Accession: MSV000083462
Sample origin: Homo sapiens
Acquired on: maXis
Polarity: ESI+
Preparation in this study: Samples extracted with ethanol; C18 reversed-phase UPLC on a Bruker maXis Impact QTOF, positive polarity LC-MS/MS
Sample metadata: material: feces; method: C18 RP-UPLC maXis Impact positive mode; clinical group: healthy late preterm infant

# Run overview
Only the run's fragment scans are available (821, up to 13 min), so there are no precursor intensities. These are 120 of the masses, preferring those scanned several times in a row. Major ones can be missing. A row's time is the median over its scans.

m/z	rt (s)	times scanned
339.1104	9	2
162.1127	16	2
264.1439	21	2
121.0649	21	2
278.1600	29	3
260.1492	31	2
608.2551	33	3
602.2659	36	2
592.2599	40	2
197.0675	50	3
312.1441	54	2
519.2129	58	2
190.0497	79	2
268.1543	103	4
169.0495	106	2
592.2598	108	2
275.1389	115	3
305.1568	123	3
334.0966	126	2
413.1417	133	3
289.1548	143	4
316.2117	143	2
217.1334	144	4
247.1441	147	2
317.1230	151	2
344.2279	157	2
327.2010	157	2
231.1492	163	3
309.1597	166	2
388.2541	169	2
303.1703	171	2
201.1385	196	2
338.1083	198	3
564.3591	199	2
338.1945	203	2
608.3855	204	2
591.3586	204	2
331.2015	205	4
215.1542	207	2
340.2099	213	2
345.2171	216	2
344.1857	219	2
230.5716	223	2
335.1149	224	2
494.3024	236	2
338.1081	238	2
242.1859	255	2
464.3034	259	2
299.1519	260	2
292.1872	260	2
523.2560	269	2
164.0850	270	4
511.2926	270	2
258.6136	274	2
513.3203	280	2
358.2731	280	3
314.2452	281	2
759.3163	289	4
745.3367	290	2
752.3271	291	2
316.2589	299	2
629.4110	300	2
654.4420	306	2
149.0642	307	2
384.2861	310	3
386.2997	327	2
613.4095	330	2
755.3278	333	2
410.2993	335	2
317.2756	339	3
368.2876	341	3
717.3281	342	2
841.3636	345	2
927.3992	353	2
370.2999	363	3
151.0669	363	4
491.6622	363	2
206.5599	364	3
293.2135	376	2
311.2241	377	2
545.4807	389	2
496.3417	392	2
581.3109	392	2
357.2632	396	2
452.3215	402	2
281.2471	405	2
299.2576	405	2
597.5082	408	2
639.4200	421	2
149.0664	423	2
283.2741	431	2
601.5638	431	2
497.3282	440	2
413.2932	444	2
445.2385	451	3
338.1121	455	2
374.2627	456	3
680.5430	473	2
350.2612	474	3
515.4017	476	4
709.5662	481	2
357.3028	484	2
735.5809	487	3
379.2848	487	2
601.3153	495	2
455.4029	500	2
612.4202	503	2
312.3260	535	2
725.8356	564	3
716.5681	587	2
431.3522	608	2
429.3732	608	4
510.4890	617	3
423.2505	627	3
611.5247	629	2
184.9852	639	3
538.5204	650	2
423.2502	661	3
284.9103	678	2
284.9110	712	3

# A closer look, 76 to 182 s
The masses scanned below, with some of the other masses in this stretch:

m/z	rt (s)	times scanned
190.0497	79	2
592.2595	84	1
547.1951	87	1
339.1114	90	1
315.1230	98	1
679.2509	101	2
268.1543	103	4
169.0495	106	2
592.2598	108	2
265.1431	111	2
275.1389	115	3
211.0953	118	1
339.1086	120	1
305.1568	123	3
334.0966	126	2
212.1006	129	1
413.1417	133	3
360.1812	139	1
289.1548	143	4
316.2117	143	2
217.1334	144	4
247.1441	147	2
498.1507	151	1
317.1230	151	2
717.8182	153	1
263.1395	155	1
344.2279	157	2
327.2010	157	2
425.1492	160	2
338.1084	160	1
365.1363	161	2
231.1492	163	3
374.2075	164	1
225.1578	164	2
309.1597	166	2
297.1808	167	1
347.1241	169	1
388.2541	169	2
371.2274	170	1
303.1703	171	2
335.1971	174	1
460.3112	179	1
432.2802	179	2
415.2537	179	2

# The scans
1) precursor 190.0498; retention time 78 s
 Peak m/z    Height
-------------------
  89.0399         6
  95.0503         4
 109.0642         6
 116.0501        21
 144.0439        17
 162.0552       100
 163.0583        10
Likely Kynurenic acid, O=C(O)c1cc(=O)c2ccccc2[nH]1 (C10H7NO3, [M+H]+). Class: Quinolines and derivatives.
Ranked candidates for C10H7NO3 [M+H]+: Kynurenic acid, O=C(O)c1cc(=O)c2ccccc2[nH]1: 0.79; 8-hydroxy-2-quinolinecarboxylic acid, O=C(O)c1ccc2cccc(O)c2n1: 0.05; not listed: 0.16
Fragment ions: 116.0501: C8H6N+ loss of C2H2O3; 144.0439: C9H6NO+ loss of CH2O2; 162.0552: C9H8NO2+ loss of CO

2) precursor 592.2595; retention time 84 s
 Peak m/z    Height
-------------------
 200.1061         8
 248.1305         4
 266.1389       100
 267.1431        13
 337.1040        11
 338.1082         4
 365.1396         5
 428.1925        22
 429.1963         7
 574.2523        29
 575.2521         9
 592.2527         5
C26H42NO14+; most likely C26H41NO14 as [M+H]+. No structure assigned. Class: Organooxygen compounds.
Fragment ions: 200.1061: C13H14NO+; 266.1389: C14H20NO4+; 428.1925: C20H30NO9+ loss of C6H12O5; 574.2523: C26H40NO13+ loss of H2O

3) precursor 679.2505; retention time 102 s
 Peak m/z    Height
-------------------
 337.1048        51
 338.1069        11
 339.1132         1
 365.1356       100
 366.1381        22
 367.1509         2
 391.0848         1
Candidate ion formulas, none certain: C35H39N2O12+ 0.09. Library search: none.

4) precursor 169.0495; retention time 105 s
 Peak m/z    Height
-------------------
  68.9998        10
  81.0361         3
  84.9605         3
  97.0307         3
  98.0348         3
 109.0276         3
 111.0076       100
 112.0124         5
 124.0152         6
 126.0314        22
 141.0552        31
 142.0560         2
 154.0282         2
[M+H]+ of C8H8O4; best candidate, uncertain: 2,6-Dimethoxyquinone, COC1=CC(=O)C=C(OC)C1=O. Class: Organooxygen compounds.
Ranked candidates for C8H8O4 [M+H]+: 2,6-Dimethoxyquinone, COC1=CC(=O)C=C(OC)C1=O: 0.60; 2,5-Dimethoxy-1,4-benzoquinone, COC1=CC(=O)C(OC)=CC1=O: 0.14; 4,5-dimethoxycyclohexa-3,5-diene-1,2-dione, COC1=CC(=O)C(=O)C=C1OC: 0.05; 3,5-dimethoxycyclohexa-3,5-diene-1,2-dione, COC1=CC(=O)C(=O)C(OC)=C1: 0.04; not listed: 0.17
Fragment ions: 111.0076: C5H3O3+ loss of C3H6O; 126.0314: C6H6O3+•; 141.0552: C7H9O3+ loss of CO

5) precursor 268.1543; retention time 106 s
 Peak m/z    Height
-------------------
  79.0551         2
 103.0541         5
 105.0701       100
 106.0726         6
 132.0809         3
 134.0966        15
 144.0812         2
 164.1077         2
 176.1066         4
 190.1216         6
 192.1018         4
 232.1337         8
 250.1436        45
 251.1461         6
C14H22NO4+; most likely C14H21NO4 as [M+H]+. No structure assigned.
Ranked candidates for C14H21NO4 [M+H]+: CC1OC(O)C(NCCc2ccccc2)C(O)C1O (in silico): 0.11; 2-methyl-6-(2-phenylethylamino)oxane-3,4,5-triol, CC1OC(NCCc2ccccc2)C(O)C(O)C1O: 0.05; not listed: 0.84
Fragment ions: 103.0541: C8H7+ loss of C6H15NO4; 105.0701: C8H9+ loss of C6H13NO4; 134.0966: C9H12N+ loss of C5H10O4; 176.1066: C11H14NO+ loss of C3H8O3; 190.1216: C12H16NO+ loss of C2H6O3; 232.1337: C14H18NO2+ loss of 2 H2O; 250.1436: C14H20NO3+ loss of H2O

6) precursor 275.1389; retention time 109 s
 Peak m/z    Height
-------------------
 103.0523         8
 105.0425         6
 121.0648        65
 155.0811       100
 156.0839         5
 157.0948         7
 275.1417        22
C15H19N2O3+; most likely C15H18N2O3 as [M+H]+. No structure assigned. A better scan would help confirm this.
Fragment ions: 121.0648: C8H9O+ loss of C7H10N2O2; 155.0811: C7H11N2O2+ loss of C8H8O; 275.1417: precursor

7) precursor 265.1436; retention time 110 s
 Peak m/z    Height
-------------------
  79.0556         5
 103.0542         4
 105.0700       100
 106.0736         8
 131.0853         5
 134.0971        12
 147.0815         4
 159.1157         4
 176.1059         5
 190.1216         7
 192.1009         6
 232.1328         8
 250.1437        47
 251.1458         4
Ion formula probably C15H21O4+.
Fragment ions: 103.0542: C8H7+ loss of C7H14O4; 105.0700: C8H9+ loss of C7H12O4; 131.0853: C10H11+ loss of C5H10O4; 147.0815: C10H11O+ loss of C5H10O3

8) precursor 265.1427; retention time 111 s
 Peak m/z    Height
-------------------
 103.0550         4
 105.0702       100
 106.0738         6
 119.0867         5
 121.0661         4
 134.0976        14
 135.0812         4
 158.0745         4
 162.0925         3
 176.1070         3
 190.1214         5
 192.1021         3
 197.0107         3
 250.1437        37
Ion formula probably C15H21O4+.
Fragment ions: 103.0550: C8H7+ loss of C7H14O4; 105.0702: C8H9+ loss of C7H12O4; 135.0812: C9H11O+ loss of C6H10O3

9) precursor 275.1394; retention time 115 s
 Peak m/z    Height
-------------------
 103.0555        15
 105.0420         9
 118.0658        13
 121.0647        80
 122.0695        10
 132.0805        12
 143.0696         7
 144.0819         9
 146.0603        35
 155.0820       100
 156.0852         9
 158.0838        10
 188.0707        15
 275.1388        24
C15H19N2O3+; most likely C15H18N2O3 as [M+H]+. No structure assigned. Class: Carboxylic acids and derivatives. A better scan would help confirm this.
Fragment ions: 118.0658: C8H8N+ loss of C7H11NO3; 121.0647: C8H9O+ loss of C7H10N2O2; 132.0805: C9H10N+ loss of C6H9NO3; 143.0696: C7H11O3+ loss of C8H8N2; 144.0819: C10H10N+ loss of C5H9NO3; 146.0603: C9H8NO+ loss of C6H11NO2; 155.0820: C7H11N2O2+ loss of C8H8O; 158.0838: C10H10N2+•; 188.0707: C11H10NO2+ loss of C4H9NO; 275.1388: precursor

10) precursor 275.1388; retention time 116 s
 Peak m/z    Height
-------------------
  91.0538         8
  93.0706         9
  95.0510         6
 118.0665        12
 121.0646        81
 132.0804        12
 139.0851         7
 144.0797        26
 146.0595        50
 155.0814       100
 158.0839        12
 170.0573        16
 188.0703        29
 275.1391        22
C15H19N2O3+; most likely C15H18N2O3 as [M+H]+. No structure assigned. Class: Carboxylic acids and derivatives. A better scan would help confirm this.
Ranked candidates for C15H18N2O3 [M+H]+: CC(=O)CCNC(Cc1c[nH]c2ccccc12)C(=O)O (in silico): 0.17; not listed: 0.83
Fragment ions: 91.0538: C7H7+ loss of C8H12N2O3; 93.0706: C7H9+ loss of C8H10N2O3; 121.0646: C8H9O+ loss of C7H10N2O2; 132.0804: C9H10N+ loss of C6H9NO3; 146.0595: C9H8NO+ loss of C6H11NO2; 155.0814: C7H11N2O2+ loss of C8H8O; 158.0839: C10H10N2+•; 188.0703: C11H10NO2+ loss of C4H9NO; 275.1391: precursor

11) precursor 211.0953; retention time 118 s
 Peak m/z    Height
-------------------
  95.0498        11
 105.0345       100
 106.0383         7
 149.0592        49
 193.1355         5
Ion formula probably C11H15O4+. A better scan would help confirm this.
Ranked candidates for C11H14O4 [M+H]+: 2-(2-Hydroxyethoxy)ethyl benzoate, O=C(OCCOCCO)c1ccccc1: 0.40; not listed: 0.60
Fragment ions: 95.0498: C6H7O+ loss of C5H8O3; 105.0345: C7H5O+ loss of C4H10O3; 149.0592: C9H9O2+ loss of C2H6O2

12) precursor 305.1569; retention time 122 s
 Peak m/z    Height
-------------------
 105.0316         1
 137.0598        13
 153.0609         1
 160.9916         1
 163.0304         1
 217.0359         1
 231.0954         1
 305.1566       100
Likely Hexaethylene glycol, OCCOCCOCCOCCOCCOCCO (C12H26O7, [M+Na]+). Another ion of the same compound would help confirm this.
Fragment ions: 137.0598: C8H9O2+; 305.1566: precursor

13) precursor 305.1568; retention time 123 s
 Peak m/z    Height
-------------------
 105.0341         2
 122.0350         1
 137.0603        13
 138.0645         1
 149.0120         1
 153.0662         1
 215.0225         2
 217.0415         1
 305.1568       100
Likely Hexaethylene glycol, OCCOCCOCCOCCOCCOCCO (C12H26O7, [M+Na]+). Another ion of the same compound would help confirm this.
Fragment ions: 105.0341: C7H5O+; 137.0603: C8H9O2+; 305.1568: precursor

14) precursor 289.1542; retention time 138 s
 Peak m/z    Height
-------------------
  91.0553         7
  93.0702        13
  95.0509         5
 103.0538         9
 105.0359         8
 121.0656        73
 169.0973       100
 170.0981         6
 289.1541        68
Candidate ion formulas, none certain: C16H21N2O3+ 0.67. If right, neutral C16H20N2O3, [M+H]+. Assuming C16H21N2O3+: fragment formulas: 169.0973 C8H13N2O2+, 121.0656 C8H9O+, 103.0538 C8H7+, 93.0702 C7H9+, 91.0553 C7H7+. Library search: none.

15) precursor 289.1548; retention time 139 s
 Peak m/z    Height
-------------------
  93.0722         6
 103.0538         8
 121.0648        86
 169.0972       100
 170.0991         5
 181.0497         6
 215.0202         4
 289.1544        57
Candidate ion formulas, none certain: C16H21N2O3+ 0.81. If right, neutral C16H20N2O3, [M+H]+. Assuming C16H21N2O3+: fragments: 169.0972 C8H13N2O2+, 121.0648 C8H9O+, 103.0538 C8H7+. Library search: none.

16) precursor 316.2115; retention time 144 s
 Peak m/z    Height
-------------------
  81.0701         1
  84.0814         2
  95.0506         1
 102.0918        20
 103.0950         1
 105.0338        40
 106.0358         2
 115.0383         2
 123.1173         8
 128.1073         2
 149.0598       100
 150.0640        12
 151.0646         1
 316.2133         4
C16H30NO5+; most likely C16H29NO5 as [M+H]+. No structure assigned. A better scan would help confirm this.
Ranked candidates for C16H29NO5 [M+H]+: COC(=O)CCC(=O)OCCN1C(C)(C)CC(O)CC1(C)C: 0.09; CC1(C)CC(OC(=O)CCCC(=O)O)CC(C)(C)N1CCO (in silico): 0.03; not listed: 0.88
Fragment ions: 102.0918: C5H12NO+; 105.0338: C7H5O+; 123.1173: C9H15+ loss of C7H15NO5; 149.0598: C9H9O2+; 316.2133: precursor

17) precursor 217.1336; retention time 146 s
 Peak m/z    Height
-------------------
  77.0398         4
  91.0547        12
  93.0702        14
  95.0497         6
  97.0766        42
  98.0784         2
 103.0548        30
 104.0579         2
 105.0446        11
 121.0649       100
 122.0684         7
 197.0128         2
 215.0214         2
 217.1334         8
Ion formula C13H17N2O+; adduct and structure open.
Fragment ions: 91.0547: C7H7+ loss of C6H10N2O; 93.0702: C7H9+ loss of C6H8N2O; 95.0497: C6H7O+ loss of C7H10N2; 97.0766: C5H9N2+ loss of C8H8O; 103.0548: C8H7+ loss of C5H10N2O; 105.0446: C6H5N2+ loss of C7H12O; 121.0649: C8H9O+ loss of C5H8N2; 217.1334: precursor

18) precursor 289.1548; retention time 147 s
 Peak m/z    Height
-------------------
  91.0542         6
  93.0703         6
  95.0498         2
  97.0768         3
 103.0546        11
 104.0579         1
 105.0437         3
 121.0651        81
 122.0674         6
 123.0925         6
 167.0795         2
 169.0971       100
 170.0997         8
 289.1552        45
Best formula C16H20N2O3 as [M+H]+; not identified further.
Fragment ions: 91.0542: C7H7+ loss of C9H14N2O3; 93.0703: C7H9+ loss of C9H12N2O3; 103.0546: C8H7+ loss of C8H14N2O3; 121.0651: C8H9O+ loss of C8H12N2O2; 123.0925: C7H11N2+ loss of C9H10O3; 169.0971: C8H13N2O2+ loss of C8H8O; 289.1552: precursor

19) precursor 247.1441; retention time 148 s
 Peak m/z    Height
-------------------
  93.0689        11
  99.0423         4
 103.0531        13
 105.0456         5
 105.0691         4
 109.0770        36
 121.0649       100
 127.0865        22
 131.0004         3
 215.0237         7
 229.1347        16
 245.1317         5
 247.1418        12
Ion formula C14H19N2O2+; adduct and structure open.
Fragment ions: 105.0456: C6H5N2+ loss of C8H14O2; 109.0770: C6H9N2+ loss of C8H10O2; 121.0649: C8H9O+ loss of C6H10N2O; 127.0865: C6H11N2O+ loss of C8H8O; 229.1347: C14H17N2O+ loss of H2O; 247.1418: precursor

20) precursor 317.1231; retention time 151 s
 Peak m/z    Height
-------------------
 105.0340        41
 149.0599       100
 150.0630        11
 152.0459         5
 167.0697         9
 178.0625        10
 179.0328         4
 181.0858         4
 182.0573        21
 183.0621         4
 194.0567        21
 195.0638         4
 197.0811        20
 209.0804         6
C14H21O8+; most likely C14H20O8 as [M+H]+. No structure assigned. A better scan would help confirm this.
Fragment ions: 105.0340: C7H5O+; 149.0599: C9H9O2+ loss of C5H12O6; 167.0697: C9H11O3+ loss of C5H10O5; 182.0573: C9H10O4+•; 194.0567: C10H10O4+•; 197.0811: C10H13O4+ loss of C4H8O4; 209.0804: C11H13O4+ loss of C3H8O4

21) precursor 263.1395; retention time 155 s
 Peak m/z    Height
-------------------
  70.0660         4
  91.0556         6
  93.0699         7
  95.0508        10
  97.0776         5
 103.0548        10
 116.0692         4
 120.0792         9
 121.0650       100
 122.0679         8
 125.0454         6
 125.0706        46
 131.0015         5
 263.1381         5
C14H19N2O3+; most likely C14H18N2O3 as [M+H]+. No structure assigned.
Fragment ions: 70.0660: C4H8N+ loss of C10H11NO3; 93.0699: C7H9+ loss of C7H10N2O3; 103.0548: C8H7+ loss of C6H12N2O3; 121.0650: C8H9O+ loss of C6H10N2O2; 125.0706: C6H9N2O+ loss of C8H10O2; 263.1381: precursor

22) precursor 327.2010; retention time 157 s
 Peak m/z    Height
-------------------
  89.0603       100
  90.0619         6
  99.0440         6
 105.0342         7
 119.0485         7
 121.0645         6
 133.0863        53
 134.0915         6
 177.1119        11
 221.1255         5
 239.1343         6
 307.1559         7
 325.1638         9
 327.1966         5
Best structure, with high confidence: heptaethylene glycol, OCCOCCOCCOCCOCCOCCOCCO (C14H30O8, [M+H]+). Class: Organooxygen compounds.
Ranked candidates for C14H30O8 [M+H]+: heptaethylene glycol, OCCOCCOCCOCCOCCOCCOCCO: 0.95; not listed: 0.05
Fragment ions: 89.0603: C4H9O2+ (piece *CCOCCO); 99.0440: C5H7O2+; 105.0342: C7H5O+; 119.0485: C8H7O+; 121.0645: C8H9O+; 133.0863: C6H13O3+ (piece *CCOCCOCCO); 177.1119: C8H17O4+ (piece *CCOCCOCCOCCO)

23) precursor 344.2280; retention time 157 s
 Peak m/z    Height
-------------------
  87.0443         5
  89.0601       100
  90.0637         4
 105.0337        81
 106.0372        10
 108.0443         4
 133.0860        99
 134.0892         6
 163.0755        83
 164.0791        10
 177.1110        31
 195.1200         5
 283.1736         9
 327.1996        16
Comes out with scan 22, and the two masses fit one molecule, C14H30O8, as [M+H]+ there and [M+NH4]+ here. Likely heptaethylene glycol, OCCOCCOCCOCCOCCOCCOCCO (C14H30O8, [M+NH4]+). Class: Organooxygen compounds.
Ranked candidates for C14H30O8 [M+NH4]+: heptaethylene glycol, OCCOCCOCCOCCOCCOCCOCCO: 0.88; not listed: 0.12
Fragment ions: 87.0443: C4H7O2+; 89.0601: C4H9O2+ (piece *CCOCCO); 105.0337: C7H5O+; 133.0860: C6H13O3+ (piece *CCOCCOCCO); 163.0755: C10H11O2+

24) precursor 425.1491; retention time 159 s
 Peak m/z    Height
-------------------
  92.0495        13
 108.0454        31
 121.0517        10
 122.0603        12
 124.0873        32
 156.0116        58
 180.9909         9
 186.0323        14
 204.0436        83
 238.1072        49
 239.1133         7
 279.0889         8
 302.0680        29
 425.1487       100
C18H25N4O6S+; most likely C18H24N4O6S as [M+H]+. No structure assigned. Class: Benzene and substituted derivatives.
Ranked candidates for C18H24N4O6S [M+H]+: Cc1cc(C)nc(NS(=O)(=O)c2ccc(NC3OC(C)C(O)C(O)C3O)cc2)n1 (in silico): 0.22; not listed: 0.78
Fragment ions: 92.0495: C6H6N+; 108.0454: C6H6NO+; 121.0517: C5H5N4+; 122.0603: C7H8NO+; 124.0873: C6H10N3+; 156.0116: C6H6NO2S+; 180.9909: C3H5N2O5S+; 186.0323: C6H8N3O2S+; 238.1072: C12H16NO4+ loss of C6H9N3O2S; 425.1487: precursor

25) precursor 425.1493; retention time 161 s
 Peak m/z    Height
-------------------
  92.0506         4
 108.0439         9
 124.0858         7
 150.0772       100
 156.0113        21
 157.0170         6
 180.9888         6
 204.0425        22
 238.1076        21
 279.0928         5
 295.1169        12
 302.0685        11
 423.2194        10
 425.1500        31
Ion formula probably C18H25N4O6S+. A better scan would help confirm this.
Fragment ions: 108.0439: C6H6NO+; 150.0772: C5H12NO4+; 156.0113: C6H6NO2S+; 238.1076: C12H16NO4+ loss of C6H9N3O2S; 295.1169: C15H19O6+ loss of C3H6N4S; 302.0685: C12H16NO6S+ loss of C6H9N3; 425.1500: precursor

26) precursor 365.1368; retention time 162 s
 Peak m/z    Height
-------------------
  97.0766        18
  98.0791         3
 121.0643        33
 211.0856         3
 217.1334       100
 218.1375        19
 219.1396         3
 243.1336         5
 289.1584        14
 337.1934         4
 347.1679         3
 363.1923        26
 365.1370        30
Ion formula probably C20H22NaO5+. Another ion of the same compound would help confirm this. Some main peaks are unassigned, so the spectrum may be mixed.

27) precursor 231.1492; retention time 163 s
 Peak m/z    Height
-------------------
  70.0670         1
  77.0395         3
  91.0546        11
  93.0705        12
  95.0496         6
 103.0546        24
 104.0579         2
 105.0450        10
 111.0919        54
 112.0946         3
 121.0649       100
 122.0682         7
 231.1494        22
Ion formula C14H19N2O+; adduct and structure open.
Fragment ions: 91.0546: C7H7+ loss of C7H12N2O; 93.0705: C7H9+ loss of C7H10N2O; 95.0496: C6H7O+ loss of C8H12N2; 103.0546: C8H7+ loss of C6H12N2O; 105.0450: C6H5N2+ loss of C8H14O; 111.0919: C6H11N2+ loss of C8H8O; 121.0649: C8H9O+ loss of C6H10N2; 231.1494: precursor

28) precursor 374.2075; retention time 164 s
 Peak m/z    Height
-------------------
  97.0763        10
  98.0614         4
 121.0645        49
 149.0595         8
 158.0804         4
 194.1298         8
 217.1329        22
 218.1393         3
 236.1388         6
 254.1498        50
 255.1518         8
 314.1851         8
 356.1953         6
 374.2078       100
C20H28N3O4+; most likely C20H27N3O4 as [M+H]+. No structure assigned.
Fragment ions: 97.0763: C5H9N2+; 121.0645: C8H9O+; 149.0595: C9H9O2+; 158.0804: C7H12NO3+; 194.1298: C10H16N3O+ loss of C10H12O3; 217.1329: C13H17N2O+ loss of C7H11NO3; 218.1393: C10H20NO4+ loss of C10H8N2; 236.1388: C12H18N3O2+ loss of C8H10O2; 254.1498: C12H20N3O3+ loss of C8H8O; 314.1851: C18H24N3O2+ loss of C2H4O2; 356.1953: C20H26N3O3+ loss of H2O; 374.2078: precursor

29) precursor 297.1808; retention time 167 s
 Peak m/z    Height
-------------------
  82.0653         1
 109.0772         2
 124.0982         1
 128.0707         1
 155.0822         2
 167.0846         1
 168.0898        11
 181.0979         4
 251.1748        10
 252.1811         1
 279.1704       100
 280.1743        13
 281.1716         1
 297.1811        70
Ion formula C15H25N2O4+; adduct and structure open.
Fragment ions: 168.0898: C8H12N2O2+•; 181.0979: C9H13N2O2+ loss of C6H12O2; 251.1748: C14H23N2O2+ loss of CH2O2; 279.1704: C15H23N2O3+ loss of H2O; 297.1811: precursor

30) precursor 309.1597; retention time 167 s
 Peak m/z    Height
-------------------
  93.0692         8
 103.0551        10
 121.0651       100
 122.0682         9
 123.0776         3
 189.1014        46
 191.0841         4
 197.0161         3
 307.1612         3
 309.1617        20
C19H21N2O2+; most likely C19H20N2O2 as [M+H]+. No structure assigned.
Fragment ions: 93.0692: C7H9+; 103.0551: C8H7+; 121.0651: C8H9O+ loss of C11H12N2O; 189.1014: C11H13N2O+ loss of C8H8O; 309.1617: precursor

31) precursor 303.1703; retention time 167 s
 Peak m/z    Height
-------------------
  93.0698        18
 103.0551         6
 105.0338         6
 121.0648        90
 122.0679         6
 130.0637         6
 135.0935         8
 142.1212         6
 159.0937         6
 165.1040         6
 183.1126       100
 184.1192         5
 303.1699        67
C17H23N2O3+; most likely C17H22N2O3 as [M+H]+. No structure assigned.
Fragment ions: 93.0698: C7H9+; 103.0551: C8H7+; 105.0338: C7H5O+ loss of C10H18N2O2; 121.0648: C8H9O+ loss of C9H14N2O2; 183.1126: C9H15N2O2+ loss of C8H8O; 303.1699: precursor

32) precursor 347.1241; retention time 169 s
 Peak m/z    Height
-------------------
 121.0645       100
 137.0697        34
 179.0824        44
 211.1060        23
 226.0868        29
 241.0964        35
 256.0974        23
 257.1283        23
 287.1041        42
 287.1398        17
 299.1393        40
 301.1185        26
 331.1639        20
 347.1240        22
Ion formula probably C17H19N2O6+.
Fragment ions: 121.0645: C8H9O+; 179.0824: C9H11N2O2+ loss of C8H8O4; 226.0868: C14H12NO2+ loss of C3H7NO4; 241.0964: C14H13N2O2+ loss of C3H6O4; 256.0974: C15H14NO3+ loss of C2H5NO3; 257.1283: C15H17N2O2+ loss of C2H2O4; 287.1041: C15H15N2O4+ loss of C2H4O2; 301.1185: C16H17N2O4+ loss of CH2O2; 347.1240: precursor

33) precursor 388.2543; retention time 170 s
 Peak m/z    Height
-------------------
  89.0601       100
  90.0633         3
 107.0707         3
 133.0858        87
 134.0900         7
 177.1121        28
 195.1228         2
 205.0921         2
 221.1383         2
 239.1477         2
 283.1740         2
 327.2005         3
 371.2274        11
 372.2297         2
Likely Octaethylene glycol, OCCOCCOCCOCCOCCOCCOCCOCCO (C16H34O9, [M+NH4]+). Class: Organooxygen compounds.
Ranked candidates for C16H34O9 [M+NH4]+: Octaethylene glycol, OCCOCCOCCOCCOCCOCCOCCOCCO: 0.90; not listed: 0.10
Fragment ions: 89.0601: C4H9O2+ (piece *CCOCCO); 133.0858: C6H13O3+ (piece *CCOCCOCCO); 177.1121: C8H17O4+ (piece *CCOCCOCCOCCO); 371.2274: C16H35O9+ loss of NH3

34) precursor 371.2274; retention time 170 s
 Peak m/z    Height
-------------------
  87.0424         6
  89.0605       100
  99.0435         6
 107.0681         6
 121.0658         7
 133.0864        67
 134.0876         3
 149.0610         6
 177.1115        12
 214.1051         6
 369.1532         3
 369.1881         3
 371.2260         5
Appears at about the same time as scan 33, and the two masses fit one molecule, C16H34O9, as [M+NH4]+ there and [M+H]+ here. Best structure, with high confidence: Octaethylene glycol, OCCOCCOCCOCCOCCOCCOCCOCCO (C16H34O9, [M+H]+). Class: Organooxygen compounds.
Ranked candidates for C16H34O9 [M+H]+: Octaethylene glycol, OCCOCCOCCOCCOCCOCCOCCOCCO: 0.91; not listed: 0.09
Fragment ions: 89.0605: C4H9O2+ (piece *CCOCCO); 99.0435: C5H7O2+; 121.0658: C8H9O+; 133.0864: C6H13O3+ (piece *CCOCCOCCO); 177.1115: C8H17O4+ (piece *CCOCCOCCOCCO); 371.2260: precursor

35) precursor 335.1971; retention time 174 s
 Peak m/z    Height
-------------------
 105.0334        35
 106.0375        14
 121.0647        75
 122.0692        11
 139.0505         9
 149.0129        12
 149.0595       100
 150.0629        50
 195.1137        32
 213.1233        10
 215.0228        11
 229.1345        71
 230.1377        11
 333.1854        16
Ion formula probably C18H27N2O4+.
Fragment ions: 105.0334: C7H5O+; 121.0647: C8H9O+; 139.0505: C6H7N2O2+ loss of C12H20O2; 149.0595: C9H9O2+ loss of C9H18N2O2; 195.1137: C10H15N2O2+ loss of C8H12O2; 213.1233: C10H17N2O3+ loss of C8H10O; 229.1345: C14H17N2O+ loss of C4H10O3

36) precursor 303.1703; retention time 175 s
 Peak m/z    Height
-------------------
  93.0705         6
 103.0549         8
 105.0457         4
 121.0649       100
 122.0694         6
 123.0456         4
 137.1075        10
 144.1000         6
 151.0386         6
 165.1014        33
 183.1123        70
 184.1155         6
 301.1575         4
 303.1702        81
Ion formula C17H23N2O3+; adduct and structure open.
Fragment ions: 93.0705: C7H9+; 103.0549: C8H7+; 105.0457: C6H5N2+ loss of C11H18O3; 121.0649: C8H9O+ loss of C9H14N2O2; 137.1075: C8H13N2+ loss of C9H10O3; 151.0386: C8H7O3+ loss of C9H16N2; 165.1014: C9H13N2O+ loss of C8H10O2; 183.1123: C9H15N2O2+ loss of C8H8O; 303.1702: precursor

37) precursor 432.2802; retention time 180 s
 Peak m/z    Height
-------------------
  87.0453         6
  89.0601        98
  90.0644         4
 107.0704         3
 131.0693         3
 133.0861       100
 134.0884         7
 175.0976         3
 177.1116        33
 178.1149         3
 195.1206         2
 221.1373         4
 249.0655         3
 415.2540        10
Likely Nonaethylene glycol, OCCOCCOCCOCCOCCOCCOCCOCCOCCO (C18H38O10, [M+NH4]+). Class: Organooxygen compounds.
Ranked candidates for C18H38O10 [M+NH4]+: Nonaethylene glycol, OCCOCCOCCOCCOCCOCCOCCOCCOCCO: 0.87; not listed: 0.13
Fragment ions: 89.0601: C4H9O2+ (piece *CCOCCO); 133.0861: C6H13O3+ (piece *CCOCCOCCO); 177.1116: C8H17O4+ (piece *CCOCCOCCOCCO); 221.1373: C10H21O5+ (piece *CCOCCOCCOCCOCCO); 415.2540: C18H39O10+ loss of NH3

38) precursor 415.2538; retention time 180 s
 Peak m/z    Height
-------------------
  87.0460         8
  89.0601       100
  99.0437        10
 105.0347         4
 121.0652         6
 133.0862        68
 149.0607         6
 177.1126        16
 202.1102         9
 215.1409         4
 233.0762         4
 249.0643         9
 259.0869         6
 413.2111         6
Appears at about the same time as scan 37, and the two masses fit one molecule, C18H38O10, as [M+NH4]+ there and [M+H]+ here. Likely Nonaethylene glycol, OCCOCCOCCOCCOCCOCCOCCOCCOCCO (C18H38O10, [M+H]+). A better scan would help confirm this.
Ranked candidates for C18H38O10 [M+H]+: Nonaethylene glycol, OCCOCCOCCOCCOCCOCCOCCOCCOCCO: 0.76; not listed: 0.24
Fragment ions: 89.0601: C4H9O2+ (piece *CCOCCO); 99.0437: C5H7O2+; 121.0652: C8H9O+; 133.0862: C6H13O3+ (piece *CCOCCOCCO); 149.0607: C9H9O2+; 177.1126: C8H17O4+ (piece *CCOCCOCCOCCO)

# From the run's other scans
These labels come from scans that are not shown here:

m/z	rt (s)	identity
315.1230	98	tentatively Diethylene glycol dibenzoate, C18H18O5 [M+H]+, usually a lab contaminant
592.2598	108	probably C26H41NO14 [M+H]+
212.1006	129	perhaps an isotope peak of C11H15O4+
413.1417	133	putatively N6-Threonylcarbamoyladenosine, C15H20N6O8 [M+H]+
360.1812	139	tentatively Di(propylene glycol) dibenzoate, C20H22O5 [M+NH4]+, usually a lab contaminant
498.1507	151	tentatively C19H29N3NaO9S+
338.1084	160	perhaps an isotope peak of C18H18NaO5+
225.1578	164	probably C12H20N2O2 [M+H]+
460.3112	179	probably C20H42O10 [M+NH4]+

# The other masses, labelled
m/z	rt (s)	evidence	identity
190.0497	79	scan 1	likely Kynurenic acid, C10H7NO3 [M+H]+
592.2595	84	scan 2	probably C26H41NO14 [M+H]+
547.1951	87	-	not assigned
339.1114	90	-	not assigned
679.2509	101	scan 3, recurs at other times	not assigned (perhaps background, or a peak's tail)
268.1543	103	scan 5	probably C14H21NO4 [M+H]+
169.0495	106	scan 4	tentatively 2,6-Dimethoxyquinone, C8H8O4 [M+H]+
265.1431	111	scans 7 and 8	tentatively C15H21O4+
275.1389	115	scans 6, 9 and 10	probably C15H18N2O3 [M+H]+
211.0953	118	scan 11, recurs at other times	tentatively C11H15O4+ (perhaps background, or a peak's tail)
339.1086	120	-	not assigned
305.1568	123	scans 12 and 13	likely Hexaethylene glycol, C12H26O7 [M+Na]+, usually a lab contaminant
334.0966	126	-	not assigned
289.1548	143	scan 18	probably C16H20N2O3 [M+H]+
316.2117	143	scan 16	probably C16H29NO5 [M+H]+
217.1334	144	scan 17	C13H17N2O+
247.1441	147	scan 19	C14H19N2O2+
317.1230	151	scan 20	probably C14H20O8 [M+H]+
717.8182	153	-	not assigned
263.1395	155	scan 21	probably C14H18N2O3 [M+H]+
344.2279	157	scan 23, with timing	probably [M+NH4]+ of the molecule that gives 327.2010 (heptaethylene glycol), usually a lab contaminant
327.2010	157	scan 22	heptaethylene glycol, C14H30O8 [M+H]+, usually a lab contaminant
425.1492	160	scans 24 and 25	probably C18H24N4O6S [M+H]+
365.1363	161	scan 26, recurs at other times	tentatively C20H22NaO5+ (the spectrum may be mixed) (perhaps background, or a peak's tail)
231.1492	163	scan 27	C14H19N2O+
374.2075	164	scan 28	probably C20H27N3O4 [M+H]+
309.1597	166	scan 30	probably C19H20N2O2 [M+H]+
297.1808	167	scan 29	C15H25N2O4+
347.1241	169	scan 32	tentatively C17H19N2O6+
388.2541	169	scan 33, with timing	probably [M+NH4]+ of the molecule that gives 371.2274 (Octaethylene glycol), usually a lab contaminant
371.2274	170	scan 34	Octaethylene glycol, C16H34O9 [M+H]+, usually a lab contaminant
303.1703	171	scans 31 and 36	probably C17H22N2O3 [M+H]+
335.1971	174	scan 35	tentatively C18H27N2O4+
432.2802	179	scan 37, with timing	probably [M+NH4]+ of the molecule that gives 415.2537 (likely Nonaethylene glycol), usually a lab contaminant
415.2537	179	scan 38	likely Nonaethylene glycol, C18H38O10 [M+H]+, usually a lab contaminant

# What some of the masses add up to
- At 157 s, 2 masses probably come from one molecule, heptaethylene glycol (C14H30O8), usually a lab contaminant: 327.2010 [M+H]+ and 344.2279 [M+NH4]+.
- At 170 s, 2 masses probably come from one molecule, Octaethylene glycol (C16H34O9), usually a lab contaminant: 371.2274 [M+H]+ and 388.2541 [M+NH4]+.
- At 179 s, 2 masses probably come from one molecule, likely Nonaethylene glycol (C18H38O10), usually a lab contaminant: 415.2537 [M+H]+ and 432.2802 [M+NH4]+.